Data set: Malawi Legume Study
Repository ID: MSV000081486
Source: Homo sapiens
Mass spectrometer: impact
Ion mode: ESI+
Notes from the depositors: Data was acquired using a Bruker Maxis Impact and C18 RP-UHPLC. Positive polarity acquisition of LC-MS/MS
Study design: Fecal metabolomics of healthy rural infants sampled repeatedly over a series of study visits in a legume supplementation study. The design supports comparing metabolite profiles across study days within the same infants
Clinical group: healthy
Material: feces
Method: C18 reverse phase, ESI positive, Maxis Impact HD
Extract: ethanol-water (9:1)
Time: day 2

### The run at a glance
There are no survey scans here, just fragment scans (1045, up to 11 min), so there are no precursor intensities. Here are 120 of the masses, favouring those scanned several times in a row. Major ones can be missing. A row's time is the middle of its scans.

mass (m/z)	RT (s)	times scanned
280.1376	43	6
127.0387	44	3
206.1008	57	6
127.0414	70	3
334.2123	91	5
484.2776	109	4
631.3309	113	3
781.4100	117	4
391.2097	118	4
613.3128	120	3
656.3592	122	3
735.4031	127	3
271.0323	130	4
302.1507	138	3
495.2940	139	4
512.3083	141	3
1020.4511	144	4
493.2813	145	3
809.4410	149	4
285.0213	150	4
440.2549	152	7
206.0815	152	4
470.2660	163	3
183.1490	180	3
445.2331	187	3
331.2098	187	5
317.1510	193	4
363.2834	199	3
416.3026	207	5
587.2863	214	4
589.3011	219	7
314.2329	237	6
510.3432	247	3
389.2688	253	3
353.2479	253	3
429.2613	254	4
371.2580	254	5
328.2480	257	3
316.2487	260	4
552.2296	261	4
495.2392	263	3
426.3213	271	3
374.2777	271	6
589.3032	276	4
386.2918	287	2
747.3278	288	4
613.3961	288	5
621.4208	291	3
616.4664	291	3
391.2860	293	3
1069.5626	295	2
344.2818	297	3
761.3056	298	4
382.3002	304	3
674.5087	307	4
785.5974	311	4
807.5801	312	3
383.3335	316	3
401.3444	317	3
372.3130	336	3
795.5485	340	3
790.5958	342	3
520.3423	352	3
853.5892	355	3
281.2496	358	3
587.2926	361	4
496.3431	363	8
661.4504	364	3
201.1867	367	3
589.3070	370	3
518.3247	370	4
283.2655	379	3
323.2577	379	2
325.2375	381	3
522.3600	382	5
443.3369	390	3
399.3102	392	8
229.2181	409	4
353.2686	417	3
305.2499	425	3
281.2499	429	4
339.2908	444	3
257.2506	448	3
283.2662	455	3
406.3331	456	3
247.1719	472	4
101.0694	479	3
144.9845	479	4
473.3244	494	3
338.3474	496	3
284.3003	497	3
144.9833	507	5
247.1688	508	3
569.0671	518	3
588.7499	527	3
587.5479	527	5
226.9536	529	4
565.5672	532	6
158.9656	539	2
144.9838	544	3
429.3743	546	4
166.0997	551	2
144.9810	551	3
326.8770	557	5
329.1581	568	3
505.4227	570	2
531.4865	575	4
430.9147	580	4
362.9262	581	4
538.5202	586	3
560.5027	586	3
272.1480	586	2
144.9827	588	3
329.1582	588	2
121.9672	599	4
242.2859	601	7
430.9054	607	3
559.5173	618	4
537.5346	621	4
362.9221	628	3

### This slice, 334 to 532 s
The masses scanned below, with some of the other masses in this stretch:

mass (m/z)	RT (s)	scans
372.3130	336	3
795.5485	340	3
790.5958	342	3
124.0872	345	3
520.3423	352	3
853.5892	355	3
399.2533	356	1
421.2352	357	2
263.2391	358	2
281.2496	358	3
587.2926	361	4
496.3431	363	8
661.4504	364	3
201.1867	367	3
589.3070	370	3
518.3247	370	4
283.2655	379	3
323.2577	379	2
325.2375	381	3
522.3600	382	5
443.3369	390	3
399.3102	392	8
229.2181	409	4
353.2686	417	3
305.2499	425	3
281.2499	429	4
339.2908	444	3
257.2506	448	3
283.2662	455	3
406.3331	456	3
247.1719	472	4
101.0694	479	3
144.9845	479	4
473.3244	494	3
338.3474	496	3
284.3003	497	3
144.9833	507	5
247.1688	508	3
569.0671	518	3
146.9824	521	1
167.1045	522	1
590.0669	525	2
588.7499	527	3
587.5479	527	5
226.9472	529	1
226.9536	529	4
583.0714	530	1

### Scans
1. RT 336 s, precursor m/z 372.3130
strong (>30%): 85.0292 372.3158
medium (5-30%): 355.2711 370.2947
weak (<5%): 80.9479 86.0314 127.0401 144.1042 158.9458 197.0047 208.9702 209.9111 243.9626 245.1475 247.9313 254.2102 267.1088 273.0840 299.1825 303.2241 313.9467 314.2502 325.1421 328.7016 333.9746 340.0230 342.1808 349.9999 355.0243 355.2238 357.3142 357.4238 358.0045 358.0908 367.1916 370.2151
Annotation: Ranked ion formulas (unconfirmed): C21H42NO4+, score 0.09. By mass alone: 85.0292 C4H5O2+.

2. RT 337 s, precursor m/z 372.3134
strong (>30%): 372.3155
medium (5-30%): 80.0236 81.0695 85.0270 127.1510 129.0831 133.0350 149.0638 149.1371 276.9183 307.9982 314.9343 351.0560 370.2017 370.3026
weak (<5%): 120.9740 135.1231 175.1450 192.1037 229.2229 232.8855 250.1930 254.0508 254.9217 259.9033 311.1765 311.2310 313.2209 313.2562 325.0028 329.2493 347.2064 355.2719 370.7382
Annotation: By mass alone: 81.0695 C6H9+, 80.0236 C3H2N3+.

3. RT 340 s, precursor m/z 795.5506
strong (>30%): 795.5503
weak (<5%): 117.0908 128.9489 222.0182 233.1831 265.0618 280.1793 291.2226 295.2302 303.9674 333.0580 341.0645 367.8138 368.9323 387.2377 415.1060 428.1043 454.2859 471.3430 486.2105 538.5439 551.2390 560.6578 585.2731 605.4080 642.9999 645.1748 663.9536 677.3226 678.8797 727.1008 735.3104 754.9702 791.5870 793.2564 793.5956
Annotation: Best ion formula, uncertain: C39H80NaO14+. This ion alone may not settle the call.

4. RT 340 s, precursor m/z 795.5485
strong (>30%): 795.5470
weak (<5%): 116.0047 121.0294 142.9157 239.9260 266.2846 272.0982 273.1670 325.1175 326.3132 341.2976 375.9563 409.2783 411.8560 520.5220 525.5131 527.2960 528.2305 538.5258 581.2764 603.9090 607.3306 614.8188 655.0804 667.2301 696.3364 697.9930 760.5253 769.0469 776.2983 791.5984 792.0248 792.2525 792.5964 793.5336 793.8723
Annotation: Best ion formula, uncertain: C39H80NaO14+. This ion alone may not settle the call.

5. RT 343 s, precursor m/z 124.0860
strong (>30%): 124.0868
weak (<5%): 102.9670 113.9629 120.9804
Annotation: Best ion formula, uncertain: C6H10N3+. A better scan would help confirm this.

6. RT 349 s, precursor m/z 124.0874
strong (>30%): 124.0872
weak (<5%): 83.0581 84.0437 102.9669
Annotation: Best ion formula, uncertain: C6H10N3+. A better scan would help confirm this.

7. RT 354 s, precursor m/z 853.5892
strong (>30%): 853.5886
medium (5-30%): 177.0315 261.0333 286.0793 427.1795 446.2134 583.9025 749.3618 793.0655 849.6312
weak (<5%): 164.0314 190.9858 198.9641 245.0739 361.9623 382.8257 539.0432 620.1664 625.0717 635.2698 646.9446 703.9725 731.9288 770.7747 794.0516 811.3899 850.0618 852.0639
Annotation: Best ion formula, uncertain: C42H86NaO15+. This ion alone may not settle the call.

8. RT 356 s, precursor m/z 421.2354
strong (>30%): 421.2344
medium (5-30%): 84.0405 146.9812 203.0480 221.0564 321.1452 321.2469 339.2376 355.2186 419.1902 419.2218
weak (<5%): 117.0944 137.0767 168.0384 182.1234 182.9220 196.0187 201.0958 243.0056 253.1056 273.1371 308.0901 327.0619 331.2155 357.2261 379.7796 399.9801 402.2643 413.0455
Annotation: Best ion formula, uncertain: C18H39NaO7P+.

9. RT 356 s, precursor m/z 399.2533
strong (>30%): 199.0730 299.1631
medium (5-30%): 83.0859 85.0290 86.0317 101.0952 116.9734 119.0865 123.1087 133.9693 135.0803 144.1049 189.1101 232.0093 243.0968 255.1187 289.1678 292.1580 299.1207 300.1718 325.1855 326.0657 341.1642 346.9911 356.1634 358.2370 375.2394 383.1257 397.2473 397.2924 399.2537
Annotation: Tentatively Tri(butoxyethyl)phosphate, CCCCOCCOP(=O)(OCCOCCCC)OCCOCCCC (C18H39O7P, [M+H]+). Likely class: Organic phosphoric acids and derivatives.
Peak assignments:
- 399.2537: precursor
- 299.1631: C12H28O6P+
- 199.0730: C6H16O5P+
- 135.0803: C9H11O+
- 119.0865: C9H11+
- 116.9734: C3H2O3P+
- 101.0952: C6H13O+
- 85.0290: C4H5O2+
- 83.0859: C6H11+
Candidates for C18H39O7P [M+H]+, with the chance of each:
- Tri(butoxyethyl)phosphate, CCCCOCCOP(=O)(OCCOCCCC)OCCOCCCC 0.63
- none of these 0.37

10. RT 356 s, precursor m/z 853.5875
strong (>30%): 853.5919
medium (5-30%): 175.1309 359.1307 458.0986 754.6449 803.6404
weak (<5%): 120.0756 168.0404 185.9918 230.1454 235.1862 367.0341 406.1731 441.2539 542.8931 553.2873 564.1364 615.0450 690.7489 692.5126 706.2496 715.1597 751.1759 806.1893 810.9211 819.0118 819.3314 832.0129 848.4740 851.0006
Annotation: Ion formula C42H86NaO15+; adduct and structure open. This ion alone may not settle the call.

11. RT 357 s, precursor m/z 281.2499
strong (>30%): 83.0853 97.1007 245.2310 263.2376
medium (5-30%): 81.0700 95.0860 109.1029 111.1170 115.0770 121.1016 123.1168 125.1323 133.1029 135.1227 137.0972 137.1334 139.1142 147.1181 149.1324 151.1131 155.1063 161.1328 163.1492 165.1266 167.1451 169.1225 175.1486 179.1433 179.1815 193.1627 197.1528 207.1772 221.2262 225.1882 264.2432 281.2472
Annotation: A weak lead: FA 18:2, C18H32O2, [M+H]+.
Peak assignments:
- 281.2472: precursor
- 263.2376: C18H31O+
- 221.2262: C16H29+
- 197.1528: C12H21O2+
- 179.1433: C12H19O+
- 169.1225: C10H17O2+
- 165.1266: C11H17O+
- 163.1492: C12H19+
- 155.1063: C9H15O2+
- 151.1131: C10H15O+
- 149.1324: C11H17+
- 147.1181: C11H15+
- 137.1334: C10H17+
- 137.0972: C9H13O+
- 125.1323: C9H17+
- 123.1168: C9H15+
- 121.1016: C9H13+
- 111.1170: C8H15+
- 97.1007: C7H13+
- 95.0860: C7H11+
- 83.0853: C6H11+
- 81.0700: C6H9+

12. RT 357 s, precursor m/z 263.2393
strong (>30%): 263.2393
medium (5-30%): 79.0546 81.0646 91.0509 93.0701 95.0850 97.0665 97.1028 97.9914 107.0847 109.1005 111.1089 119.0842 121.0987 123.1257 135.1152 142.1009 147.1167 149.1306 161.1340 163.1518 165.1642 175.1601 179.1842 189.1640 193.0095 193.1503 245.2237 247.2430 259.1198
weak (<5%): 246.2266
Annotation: Comes out with scan 11, and together they fit one molecule, C18H32O2, as [M+H]+ there and [M+H-H2O]+ here. That would make the ion C18H31O+.

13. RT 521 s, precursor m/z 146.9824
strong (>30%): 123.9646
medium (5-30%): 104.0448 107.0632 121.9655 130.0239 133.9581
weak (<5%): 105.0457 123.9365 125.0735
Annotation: Reads as inorganic or metal-containing ion.

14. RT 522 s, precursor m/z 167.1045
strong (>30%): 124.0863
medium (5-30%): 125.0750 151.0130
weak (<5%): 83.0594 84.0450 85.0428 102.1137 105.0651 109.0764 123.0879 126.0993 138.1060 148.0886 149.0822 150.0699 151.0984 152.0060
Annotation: No confident match or formula.

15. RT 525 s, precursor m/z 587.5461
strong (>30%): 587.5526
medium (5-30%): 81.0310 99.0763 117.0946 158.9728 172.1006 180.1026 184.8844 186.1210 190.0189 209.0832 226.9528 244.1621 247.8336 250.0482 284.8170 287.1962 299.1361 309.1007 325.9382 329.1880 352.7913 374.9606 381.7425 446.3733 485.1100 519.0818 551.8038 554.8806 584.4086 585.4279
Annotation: Best ion formula, uncertain: C36H72N2NaO2+. This ion alone may not settle the call.

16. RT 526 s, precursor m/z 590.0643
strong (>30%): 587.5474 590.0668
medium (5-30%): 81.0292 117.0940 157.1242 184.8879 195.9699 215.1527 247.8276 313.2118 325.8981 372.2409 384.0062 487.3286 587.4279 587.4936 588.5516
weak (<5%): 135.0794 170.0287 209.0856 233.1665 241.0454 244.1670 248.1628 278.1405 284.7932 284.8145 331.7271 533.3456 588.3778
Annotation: Reads as inorganic or metal-containing ion. A better scan would help confirm this.

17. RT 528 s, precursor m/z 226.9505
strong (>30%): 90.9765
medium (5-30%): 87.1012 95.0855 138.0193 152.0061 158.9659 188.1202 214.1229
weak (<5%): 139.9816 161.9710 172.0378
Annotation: Reads as salt cluster ion. A better scan would help confirm this.

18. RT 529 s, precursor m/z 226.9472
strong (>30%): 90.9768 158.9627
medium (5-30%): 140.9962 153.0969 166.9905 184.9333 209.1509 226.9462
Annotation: Reads as inorganic or metal-containing ion.

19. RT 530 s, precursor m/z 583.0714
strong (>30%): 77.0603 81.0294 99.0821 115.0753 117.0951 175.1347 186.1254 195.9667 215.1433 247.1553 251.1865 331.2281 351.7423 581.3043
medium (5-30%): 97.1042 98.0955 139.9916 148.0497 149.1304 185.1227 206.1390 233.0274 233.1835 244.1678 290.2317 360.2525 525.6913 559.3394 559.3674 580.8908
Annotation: By mass alone: 98.0955 C6H12N+, 77.0603 C3H9O2+.

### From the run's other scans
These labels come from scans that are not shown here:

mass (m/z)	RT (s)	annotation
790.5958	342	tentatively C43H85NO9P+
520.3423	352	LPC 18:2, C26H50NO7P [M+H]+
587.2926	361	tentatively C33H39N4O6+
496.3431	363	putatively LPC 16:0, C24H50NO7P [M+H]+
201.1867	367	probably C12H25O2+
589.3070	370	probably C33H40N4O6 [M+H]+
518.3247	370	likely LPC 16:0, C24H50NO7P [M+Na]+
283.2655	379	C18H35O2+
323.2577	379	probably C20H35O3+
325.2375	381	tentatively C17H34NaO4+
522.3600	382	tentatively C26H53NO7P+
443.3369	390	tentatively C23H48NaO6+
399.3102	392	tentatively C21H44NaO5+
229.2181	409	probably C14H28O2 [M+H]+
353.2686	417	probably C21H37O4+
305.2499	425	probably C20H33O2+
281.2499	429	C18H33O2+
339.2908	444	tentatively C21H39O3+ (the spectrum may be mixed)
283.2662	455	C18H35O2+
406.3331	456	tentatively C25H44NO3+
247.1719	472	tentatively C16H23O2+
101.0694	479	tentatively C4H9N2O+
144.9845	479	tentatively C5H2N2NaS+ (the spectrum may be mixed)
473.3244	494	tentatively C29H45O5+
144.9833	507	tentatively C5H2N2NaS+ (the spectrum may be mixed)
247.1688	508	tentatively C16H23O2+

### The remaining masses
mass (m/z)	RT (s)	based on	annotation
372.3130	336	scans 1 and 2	unknown
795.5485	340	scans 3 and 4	tentatively C39H80NaO14+
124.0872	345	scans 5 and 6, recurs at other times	tentatively C6H10N3+ (perhaps background, or a peak's tail)
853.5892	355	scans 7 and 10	tentatively C42H86NaO15+
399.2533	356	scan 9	tentatively Tri(butoxyethyl)phosphate, C18H39O7P [M+H]+, usually a lab contaminant
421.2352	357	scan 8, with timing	probably [M+Na]+ of the molecule that gives 399.2533 (tentatively Tri(butoxyethyl)phosphate), usually a lab contaminant
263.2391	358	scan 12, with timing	probably [M+H-H2O]+ of the molecule that gives 281.2496 (tentatively FA 18:2)
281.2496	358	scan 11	tentatively FA 18:2, C18H32O2 [M+H]+
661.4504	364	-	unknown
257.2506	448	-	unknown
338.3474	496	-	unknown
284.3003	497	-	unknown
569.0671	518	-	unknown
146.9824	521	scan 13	probably an inorganic or metal-containing ion
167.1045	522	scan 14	unknown
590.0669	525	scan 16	probably an inorganic or metal-containing ion
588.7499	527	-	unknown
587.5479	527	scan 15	tentatively C36H72N2NaO2+
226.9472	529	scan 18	probably an inorganic or metal-containing ion
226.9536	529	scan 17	probably a salt cluster ion
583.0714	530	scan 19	unknown

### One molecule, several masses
- At 356 s, 2 masses probably come from one molecule, tentatively Tri(butoxyethyl)phosphate (C18H39O7P), usually a lab contaminant: 399.2533 [M+H]+ and 421.2352 [M+Na]+.
- At 358 s, 2 masses probably come from one molecule, tentatively FA 18:2 (C18H32O2): 281.2496 [M+H]+ and 263.2391 [M+H-H2O]+.